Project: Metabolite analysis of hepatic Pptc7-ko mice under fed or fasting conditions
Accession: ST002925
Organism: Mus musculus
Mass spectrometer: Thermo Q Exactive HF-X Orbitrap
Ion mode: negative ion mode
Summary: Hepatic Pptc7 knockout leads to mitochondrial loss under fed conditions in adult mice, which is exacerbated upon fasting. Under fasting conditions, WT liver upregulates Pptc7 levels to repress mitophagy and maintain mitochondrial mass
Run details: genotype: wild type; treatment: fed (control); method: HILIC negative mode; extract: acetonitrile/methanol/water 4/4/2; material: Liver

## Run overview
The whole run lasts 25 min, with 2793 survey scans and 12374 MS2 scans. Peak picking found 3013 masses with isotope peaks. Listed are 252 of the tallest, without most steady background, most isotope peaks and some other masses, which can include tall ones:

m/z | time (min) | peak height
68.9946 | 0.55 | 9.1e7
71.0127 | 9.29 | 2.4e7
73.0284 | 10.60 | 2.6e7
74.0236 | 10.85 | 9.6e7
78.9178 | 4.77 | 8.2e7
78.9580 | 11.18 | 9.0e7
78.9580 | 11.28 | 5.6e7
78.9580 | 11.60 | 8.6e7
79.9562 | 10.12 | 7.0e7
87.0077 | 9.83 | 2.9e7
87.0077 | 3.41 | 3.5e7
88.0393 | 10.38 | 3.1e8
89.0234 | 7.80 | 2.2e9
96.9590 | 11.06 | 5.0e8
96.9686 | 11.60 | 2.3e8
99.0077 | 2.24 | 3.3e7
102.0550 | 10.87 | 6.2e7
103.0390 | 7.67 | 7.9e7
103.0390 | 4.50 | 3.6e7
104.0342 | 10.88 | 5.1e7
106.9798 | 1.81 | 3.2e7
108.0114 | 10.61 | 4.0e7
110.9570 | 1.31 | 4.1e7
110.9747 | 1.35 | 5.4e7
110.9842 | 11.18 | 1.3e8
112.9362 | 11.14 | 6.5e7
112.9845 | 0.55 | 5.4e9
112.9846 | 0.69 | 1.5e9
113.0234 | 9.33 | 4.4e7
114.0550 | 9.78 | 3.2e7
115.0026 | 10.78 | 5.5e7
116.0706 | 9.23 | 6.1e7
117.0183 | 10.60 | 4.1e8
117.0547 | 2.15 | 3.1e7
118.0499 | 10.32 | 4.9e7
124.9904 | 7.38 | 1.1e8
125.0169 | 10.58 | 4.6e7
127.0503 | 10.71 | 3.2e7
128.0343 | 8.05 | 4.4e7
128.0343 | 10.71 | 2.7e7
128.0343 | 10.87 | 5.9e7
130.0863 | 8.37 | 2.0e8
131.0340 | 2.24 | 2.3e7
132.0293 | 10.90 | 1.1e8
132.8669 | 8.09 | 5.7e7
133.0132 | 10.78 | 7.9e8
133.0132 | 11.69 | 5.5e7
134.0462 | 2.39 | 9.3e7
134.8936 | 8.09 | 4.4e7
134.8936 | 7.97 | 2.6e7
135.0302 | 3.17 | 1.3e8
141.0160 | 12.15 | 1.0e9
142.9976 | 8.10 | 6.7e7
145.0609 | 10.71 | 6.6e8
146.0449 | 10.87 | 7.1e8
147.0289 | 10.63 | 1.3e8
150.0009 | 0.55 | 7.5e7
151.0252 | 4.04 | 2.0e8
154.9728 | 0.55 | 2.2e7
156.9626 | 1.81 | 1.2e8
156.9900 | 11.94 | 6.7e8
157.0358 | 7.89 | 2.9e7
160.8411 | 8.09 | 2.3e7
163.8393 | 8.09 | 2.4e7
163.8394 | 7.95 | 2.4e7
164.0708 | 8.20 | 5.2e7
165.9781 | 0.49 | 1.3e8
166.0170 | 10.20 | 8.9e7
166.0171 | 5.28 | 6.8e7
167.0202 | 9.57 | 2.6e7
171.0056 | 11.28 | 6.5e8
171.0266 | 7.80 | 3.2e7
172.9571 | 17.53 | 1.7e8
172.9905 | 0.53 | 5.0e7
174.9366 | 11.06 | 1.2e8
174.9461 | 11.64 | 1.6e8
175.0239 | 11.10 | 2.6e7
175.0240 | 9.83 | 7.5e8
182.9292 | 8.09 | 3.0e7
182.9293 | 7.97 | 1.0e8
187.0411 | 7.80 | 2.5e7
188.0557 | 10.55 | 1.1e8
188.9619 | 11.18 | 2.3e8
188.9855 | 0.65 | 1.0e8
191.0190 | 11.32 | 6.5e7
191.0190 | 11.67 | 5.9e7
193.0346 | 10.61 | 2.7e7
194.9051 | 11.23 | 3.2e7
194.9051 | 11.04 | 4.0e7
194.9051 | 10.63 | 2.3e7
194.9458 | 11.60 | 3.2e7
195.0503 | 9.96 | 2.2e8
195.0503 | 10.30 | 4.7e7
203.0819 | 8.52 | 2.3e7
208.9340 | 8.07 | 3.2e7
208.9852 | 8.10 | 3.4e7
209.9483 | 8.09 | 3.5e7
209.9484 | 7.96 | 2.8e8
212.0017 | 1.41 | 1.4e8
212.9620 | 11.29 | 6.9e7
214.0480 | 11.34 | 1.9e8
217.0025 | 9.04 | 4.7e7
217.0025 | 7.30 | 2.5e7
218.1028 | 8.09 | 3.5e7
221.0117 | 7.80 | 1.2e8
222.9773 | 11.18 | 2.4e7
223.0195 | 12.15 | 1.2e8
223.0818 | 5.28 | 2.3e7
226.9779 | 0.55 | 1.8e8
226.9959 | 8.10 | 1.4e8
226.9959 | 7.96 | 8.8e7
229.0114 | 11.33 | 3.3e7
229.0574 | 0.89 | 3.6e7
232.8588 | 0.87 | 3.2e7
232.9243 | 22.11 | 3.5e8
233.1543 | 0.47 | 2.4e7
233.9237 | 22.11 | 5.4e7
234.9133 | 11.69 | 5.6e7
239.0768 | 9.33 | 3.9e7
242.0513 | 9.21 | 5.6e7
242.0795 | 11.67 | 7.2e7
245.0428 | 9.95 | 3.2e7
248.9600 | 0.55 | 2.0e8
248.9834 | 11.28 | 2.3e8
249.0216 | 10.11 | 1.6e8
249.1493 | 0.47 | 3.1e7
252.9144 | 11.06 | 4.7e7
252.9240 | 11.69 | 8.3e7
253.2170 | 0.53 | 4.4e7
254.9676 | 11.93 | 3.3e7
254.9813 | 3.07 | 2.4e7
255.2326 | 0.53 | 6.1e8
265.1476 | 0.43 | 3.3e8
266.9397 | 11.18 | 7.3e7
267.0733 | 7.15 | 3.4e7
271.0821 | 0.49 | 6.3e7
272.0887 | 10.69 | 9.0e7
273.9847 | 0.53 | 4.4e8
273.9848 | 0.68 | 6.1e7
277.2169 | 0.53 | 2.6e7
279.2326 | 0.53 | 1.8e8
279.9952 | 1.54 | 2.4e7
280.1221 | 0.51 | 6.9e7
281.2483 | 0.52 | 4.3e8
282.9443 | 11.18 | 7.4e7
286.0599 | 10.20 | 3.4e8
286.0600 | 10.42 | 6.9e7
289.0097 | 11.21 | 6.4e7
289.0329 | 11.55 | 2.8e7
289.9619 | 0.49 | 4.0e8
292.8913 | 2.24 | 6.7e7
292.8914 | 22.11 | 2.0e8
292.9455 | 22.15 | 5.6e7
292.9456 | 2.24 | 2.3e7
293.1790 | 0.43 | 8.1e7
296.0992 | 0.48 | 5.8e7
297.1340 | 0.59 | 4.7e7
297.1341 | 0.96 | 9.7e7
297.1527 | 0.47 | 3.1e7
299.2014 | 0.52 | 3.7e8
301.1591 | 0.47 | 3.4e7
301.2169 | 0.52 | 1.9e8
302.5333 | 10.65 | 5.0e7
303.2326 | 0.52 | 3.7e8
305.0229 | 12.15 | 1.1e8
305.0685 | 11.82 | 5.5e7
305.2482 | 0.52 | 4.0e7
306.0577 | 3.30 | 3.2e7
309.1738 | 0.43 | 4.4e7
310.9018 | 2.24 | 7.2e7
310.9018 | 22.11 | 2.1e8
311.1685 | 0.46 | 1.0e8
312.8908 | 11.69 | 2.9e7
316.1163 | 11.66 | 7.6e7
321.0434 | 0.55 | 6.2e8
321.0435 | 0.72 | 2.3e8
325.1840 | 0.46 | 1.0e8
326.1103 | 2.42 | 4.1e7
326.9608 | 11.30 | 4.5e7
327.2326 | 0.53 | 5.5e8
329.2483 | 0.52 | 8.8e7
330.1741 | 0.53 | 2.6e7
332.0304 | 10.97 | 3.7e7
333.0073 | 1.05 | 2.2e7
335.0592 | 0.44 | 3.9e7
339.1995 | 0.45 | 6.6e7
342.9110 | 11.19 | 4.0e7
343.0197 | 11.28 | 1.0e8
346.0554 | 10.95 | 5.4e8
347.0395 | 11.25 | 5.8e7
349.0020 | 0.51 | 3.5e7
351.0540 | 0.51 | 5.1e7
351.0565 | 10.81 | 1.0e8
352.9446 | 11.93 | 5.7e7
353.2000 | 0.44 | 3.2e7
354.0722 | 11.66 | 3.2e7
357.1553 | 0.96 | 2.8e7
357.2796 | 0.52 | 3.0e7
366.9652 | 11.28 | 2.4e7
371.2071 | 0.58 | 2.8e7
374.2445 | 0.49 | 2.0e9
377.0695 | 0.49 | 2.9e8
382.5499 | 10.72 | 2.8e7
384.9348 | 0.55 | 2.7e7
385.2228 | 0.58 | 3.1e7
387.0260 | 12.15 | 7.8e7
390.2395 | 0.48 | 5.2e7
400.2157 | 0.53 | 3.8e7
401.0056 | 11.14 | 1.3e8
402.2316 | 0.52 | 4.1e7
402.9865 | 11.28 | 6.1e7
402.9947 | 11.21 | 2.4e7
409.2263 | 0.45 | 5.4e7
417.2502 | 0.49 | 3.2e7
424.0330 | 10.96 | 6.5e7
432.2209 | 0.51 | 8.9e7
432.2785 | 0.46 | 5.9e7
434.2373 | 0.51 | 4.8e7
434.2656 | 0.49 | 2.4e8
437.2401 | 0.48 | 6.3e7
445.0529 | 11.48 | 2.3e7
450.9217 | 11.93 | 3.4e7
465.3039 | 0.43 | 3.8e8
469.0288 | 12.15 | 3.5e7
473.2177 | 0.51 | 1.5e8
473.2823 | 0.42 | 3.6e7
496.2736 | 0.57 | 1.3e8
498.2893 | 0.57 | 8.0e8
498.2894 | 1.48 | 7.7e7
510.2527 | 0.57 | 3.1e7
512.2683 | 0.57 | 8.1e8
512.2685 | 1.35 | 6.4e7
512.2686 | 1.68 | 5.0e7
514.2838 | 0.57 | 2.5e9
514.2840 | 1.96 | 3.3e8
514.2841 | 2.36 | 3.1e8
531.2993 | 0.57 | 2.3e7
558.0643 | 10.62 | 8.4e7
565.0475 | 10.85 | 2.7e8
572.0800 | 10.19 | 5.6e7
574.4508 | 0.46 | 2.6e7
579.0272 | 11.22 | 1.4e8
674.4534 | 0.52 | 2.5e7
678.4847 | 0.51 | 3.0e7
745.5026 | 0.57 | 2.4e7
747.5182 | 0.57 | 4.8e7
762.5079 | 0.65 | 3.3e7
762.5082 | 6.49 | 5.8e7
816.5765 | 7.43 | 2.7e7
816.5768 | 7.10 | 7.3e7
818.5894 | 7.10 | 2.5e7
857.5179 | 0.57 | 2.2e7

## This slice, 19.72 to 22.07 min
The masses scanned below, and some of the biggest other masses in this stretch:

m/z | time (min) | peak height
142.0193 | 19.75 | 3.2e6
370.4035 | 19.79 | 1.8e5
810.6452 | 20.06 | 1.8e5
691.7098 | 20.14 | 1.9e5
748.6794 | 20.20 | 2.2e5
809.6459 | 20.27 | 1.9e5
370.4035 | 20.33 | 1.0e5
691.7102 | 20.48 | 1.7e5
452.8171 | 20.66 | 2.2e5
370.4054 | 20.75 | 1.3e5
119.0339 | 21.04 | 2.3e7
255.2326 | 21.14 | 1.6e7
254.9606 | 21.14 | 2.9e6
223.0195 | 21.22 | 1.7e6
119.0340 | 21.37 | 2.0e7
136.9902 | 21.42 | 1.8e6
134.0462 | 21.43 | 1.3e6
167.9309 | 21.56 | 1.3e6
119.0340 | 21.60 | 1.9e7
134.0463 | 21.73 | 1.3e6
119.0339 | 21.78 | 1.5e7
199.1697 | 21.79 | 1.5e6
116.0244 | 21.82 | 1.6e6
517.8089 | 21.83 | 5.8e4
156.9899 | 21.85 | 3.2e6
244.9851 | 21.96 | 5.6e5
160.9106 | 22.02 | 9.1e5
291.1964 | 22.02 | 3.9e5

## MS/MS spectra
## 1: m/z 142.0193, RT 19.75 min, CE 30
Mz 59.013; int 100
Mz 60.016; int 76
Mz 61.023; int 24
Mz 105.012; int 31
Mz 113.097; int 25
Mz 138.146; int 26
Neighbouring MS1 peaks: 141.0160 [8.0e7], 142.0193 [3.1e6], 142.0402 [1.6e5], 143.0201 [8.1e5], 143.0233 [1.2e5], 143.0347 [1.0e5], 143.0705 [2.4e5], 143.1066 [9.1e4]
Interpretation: No formula scored well. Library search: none.

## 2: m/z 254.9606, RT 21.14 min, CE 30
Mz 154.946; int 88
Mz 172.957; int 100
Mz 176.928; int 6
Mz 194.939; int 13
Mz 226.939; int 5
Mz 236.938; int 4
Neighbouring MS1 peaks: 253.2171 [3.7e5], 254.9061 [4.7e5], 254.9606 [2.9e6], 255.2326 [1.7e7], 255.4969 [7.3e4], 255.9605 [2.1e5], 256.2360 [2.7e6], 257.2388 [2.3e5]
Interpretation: Reads as inorganic or metal-containing ion. (p = 0.80) The spectrum may be mixed.

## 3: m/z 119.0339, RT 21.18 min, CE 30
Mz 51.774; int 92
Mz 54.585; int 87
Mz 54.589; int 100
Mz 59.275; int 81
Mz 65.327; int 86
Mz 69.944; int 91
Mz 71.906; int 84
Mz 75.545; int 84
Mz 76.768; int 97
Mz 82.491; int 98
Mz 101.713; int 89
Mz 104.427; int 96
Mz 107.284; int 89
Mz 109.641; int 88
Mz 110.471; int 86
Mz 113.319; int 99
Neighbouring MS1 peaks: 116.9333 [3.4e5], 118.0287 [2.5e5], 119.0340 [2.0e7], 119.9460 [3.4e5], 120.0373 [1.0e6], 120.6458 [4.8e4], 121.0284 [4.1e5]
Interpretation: Ion formula probably C4H7O4-. This ion alone may not settle the call. Much of the strong signal is not assigned to this ion.

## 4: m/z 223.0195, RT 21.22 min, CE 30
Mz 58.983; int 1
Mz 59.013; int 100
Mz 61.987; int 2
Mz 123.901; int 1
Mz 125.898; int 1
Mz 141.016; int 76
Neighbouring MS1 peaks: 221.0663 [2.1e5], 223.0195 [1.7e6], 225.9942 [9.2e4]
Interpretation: Probably not a sample metabolite as such: salt cluster ion, C6H9O6Na2-. (p = 0.97)

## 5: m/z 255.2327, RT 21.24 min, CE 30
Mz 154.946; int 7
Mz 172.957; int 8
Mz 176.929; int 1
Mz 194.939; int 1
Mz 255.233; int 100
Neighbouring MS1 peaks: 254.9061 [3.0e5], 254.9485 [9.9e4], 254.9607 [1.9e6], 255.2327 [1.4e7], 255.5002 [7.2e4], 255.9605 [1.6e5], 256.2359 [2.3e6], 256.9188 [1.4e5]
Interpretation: Ion formula probably C16H31O2-.

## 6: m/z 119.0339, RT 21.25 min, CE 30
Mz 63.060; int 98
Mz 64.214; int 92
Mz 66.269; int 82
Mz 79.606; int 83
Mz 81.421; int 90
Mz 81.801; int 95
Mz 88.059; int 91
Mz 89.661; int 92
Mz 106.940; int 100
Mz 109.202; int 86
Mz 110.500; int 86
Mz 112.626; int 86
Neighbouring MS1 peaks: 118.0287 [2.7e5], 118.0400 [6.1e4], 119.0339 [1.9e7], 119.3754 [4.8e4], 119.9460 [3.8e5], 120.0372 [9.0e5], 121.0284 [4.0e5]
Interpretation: Ion formula probably C4H7O4-. This ion alone may not settle the call. Much of the strong signal is not assigned to this ion.

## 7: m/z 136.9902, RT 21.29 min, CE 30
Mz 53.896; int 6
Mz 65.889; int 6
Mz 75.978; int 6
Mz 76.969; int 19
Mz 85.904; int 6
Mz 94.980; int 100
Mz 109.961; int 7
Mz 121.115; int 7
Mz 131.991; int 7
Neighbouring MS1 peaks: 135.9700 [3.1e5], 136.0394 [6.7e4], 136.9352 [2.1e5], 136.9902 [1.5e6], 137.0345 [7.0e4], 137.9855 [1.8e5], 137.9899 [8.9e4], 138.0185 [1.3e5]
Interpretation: Ion formula probably C3H5O4S-. This scan alone may not settle the call. (p = 0.69).
Annotated peaks:
m/z 76.969 CHO2S- (C2H4O2 lost)
m/z 94.980 CH3O3S- (C2H2O lost)

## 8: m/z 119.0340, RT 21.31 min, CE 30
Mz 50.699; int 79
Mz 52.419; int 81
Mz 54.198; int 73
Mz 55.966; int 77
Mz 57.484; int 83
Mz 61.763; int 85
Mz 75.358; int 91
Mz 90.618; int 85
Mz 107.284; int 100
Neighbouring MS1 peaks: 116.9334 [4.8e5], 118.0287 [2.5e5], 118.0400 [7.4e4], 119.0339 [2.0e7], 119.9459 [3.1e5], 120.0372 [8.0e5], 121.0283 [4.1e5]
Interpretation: Ion formula probably C4H7O4-. This ion alone may not settle the call. Much of the strong signal is not assigned to this ion.

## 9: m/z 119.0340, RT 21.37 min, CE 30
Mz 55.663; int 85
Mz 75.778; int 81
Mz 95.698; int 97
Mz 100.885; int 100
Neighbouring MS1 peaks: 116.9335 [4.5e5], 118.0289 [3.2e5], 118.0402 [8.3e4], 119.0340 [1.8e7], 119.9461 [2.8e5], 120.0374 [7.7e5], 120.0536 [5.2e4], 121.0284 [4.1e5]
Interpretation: Ion formula probably C4H7O4-. This ion alone may not settle the call. Much of the strong signal is not assigned to this ion.

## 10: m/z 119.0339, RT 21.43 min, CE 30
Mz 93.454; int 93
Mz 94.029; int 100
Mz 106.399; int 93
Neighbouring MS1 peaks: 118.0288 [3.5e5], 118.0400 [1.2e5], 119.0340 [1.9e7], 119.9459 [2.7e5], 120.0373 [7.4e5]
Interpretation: Ion formula probably C4H7O4-. This ion alone may not settle the call. Much of the strong signal is not assigned to this ion.

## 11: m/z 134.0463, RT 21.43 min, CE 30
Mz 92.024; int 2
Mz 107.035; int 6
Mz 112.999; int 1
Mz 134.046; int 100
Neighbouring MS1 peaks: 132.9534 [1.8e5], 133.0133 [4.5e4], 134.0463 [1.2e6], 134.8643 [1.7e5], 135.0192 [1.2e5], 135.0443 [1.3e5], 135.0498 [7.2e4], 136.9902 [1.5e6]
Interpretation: Ion formula probably C5H4N5-. (p = 0.72).
Annotated peaks:
m/z 92.024 C4H2N3- (CH2N2 lost)
m/z 107.035 C4H3N4- (HCN lost)
m/z 134.046 C5H4N5- (precursor)

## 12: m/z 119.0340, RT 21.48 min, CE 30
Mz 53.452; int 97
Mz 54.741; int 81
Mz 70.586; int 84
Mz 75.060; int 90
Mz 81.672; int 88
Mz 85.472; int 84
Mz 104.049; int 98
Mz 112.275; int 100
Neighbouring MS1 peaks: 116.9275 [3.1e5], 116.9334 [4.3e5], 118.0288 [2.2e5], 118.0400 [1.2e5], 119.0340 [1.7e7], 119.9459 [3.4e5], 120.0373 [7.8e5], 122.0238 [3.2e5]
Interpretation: Ion formula probably C4H7O4-. This ion alone may not settle the call. Much of the strong signal is not assigned to this ion.

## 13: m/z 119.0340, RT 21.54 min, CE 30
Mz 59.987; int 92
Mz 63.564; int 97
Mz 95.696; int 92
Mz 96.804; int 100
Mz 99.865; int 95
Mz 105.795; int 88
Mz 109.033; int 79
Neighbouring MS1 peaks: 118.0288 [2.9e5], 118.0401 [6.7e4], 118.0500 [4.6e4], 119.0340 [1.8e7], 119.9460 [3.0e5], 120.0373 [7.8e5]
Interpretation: Ion formula probably C4H7O4-. This ion alone may not settle the call. Much of the strong signal is not assigned to this ion.

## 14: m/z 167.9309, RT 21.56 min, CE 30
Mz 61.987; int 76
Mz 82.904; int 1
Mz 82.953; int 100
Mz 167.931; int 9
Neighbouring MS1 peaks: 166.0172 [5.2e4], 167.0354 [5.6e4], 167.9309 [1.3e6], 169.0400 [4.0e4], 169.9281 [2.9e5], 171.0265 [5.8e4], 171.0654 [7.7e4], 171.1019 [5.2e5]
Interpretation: Reads as inorganic or metal-containing ion. (p = 0.80)

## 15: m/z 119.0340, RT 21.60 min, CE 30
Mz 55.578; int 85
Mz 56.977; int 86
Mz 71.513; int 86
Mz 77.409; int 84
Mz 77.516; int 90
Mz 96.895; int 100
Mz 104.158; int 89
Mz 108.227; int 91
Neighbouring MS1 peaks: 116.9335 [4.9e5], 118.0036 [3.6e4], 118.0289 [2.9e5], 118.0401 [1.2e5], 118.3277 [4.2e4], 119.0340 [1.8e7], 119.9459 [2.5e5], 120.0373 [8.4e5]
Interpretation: Ion formula probably C4H7O4-. This ion alone may not settle the call. Much of the strong signal is not assigned to this ion.

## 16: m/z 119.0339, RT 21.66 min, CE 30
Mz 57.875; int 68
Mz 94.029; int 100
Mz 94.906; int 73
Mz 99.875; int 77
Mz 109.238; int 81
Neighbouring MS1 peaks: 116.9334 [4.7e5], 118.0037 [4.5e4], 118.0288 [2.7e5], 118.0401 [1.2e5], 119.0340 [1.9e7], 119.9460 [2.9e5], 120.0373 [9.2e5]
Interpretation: Ion formula probably C4H7O4-. This ion alone may not settle the call. Much of the strong signal is not assigned to this ion.

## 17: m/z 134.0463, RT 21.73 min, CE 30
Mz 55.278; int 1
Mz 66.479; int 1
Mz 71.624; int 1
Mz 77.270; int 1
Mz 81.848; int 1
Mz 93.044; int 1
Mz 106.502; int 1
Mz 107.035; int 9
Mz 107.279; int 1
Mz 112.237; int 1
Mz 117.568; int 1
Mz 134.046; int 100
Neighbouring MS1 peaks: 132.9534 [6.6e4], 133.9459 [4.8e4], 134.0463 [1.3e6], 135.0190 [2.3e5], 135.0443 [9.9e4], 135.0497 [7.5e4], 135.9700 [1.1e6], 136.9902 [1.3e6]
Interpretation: Ion formula C5H4N5-; adduct and structure open. This scan alone may not settle the call.

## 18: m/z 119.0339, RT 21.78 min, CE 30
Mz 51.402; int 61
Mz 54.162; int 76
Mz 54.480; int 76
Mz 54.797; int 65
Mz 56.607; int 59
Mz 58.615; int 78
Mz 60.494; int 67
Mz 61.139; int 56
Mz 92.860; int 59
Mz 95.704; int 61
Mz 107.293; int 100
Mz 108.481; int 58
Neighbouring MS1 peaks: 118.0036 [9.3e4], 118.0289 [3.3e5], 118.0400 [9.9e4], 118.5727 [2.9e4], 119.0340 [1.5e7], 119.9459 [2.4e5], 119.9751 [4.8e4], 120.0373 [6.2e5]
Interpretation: Ion formula probably C4H7O4-. This ion alone may not settle the call. Much of the strong signal is not assigned to this ion.

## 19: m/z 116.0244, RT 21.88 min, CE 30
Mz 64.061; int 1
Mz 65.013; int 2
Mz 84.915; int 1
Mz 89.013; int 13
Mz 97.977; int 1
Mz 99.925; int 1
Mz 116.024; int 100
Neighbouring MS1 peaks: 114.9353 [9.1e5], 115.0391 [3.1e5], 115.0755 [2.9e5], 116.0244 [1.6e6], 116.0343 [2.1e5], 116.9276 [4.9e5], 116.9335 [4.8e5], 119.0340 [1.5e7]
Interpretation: Ion C6H2N3-, likely [M-H]- of C6H3N3; structure open. (p = 0.80)

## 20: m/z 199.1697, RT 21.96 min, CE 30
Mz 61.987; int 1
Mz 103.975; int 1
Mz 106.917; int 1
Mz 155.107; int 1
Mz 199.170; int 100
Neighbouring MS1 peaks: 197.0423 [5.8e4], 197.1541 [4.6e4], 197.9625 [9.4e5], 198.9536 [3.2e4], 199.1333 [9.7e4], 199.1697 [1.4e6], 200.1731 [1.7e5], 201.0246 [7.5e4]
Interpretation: Ion formula C12H23O2-; adduct and structure open. This scan alone may not settle the call.

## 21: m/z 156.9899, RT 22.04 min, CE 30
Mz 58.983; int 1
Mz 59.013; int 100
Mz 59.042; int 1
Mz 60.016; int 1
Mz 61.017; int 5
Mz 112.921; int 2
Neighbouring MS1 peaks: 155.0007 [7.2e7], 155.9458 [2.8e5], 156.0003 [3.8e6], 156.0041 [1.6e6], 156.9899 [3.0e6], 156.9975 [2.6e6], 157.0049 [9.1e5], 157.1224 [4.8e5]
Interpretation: Losses from the precursor: H3PO4 to 59.013. No formula scored well. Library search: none. The spectrum may be mixed.

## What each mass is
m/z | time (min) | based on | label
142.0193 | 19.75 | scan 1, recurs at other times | not assigned (perhaps background, or a peak's tail)
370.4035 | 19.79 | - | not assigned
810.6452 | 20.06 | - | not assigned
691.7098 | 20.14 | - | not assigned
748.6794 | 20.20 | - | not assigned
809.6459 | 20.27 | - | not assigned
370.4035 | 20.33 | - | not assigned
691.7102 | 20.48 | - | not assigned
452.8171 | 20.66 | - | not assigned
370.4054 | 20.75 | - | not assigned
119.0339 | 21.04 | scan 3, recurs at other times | tentatively C4H7O4- (the spectrum may be mixed) (perhaps background, or a peak's tail)
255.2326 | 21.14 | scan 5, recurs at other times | tentatively C16H31O2- (perhaps background, or a peak's tail)
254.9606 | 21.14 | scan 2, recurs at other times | probably an inorganic or metal-containing ion (perhaps background, or a peak's tail)
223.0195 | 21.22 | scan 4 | probably a salt cluster ion
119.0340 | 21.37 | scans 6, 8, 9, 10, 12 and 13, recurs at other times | tentatively C4H7O4- (the spectrum may be mixed) (perhaps background, or a peak's tail)
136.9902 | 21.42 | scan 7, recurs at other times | tentatively C3H5O4S- (perhaps background, or a peak's tail)
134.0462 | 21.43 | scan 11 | tentatively C5H4N5-
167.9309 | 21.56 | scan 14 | probably an inorganic or metal-containing ion
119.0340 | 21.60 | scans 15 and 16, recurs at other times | tentatively C4H7O4- (the spectrum may be mixed) (perhaps background, or a peak's tail)
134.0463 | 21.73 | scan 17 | probably C5H4N5-
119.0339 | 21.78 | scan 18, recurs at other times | tentatively C4H7O4- (the spectrum may be mixed) (perhaps background, or a peak's tail)
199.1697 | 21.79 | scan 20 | probably C12H23O2-
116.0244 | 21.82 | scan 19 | probably C6H3N3 [M-H]-
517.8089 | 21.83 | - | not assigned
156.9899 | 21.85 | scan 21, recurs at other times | not assigned (perhaps background, or a peak's tail)
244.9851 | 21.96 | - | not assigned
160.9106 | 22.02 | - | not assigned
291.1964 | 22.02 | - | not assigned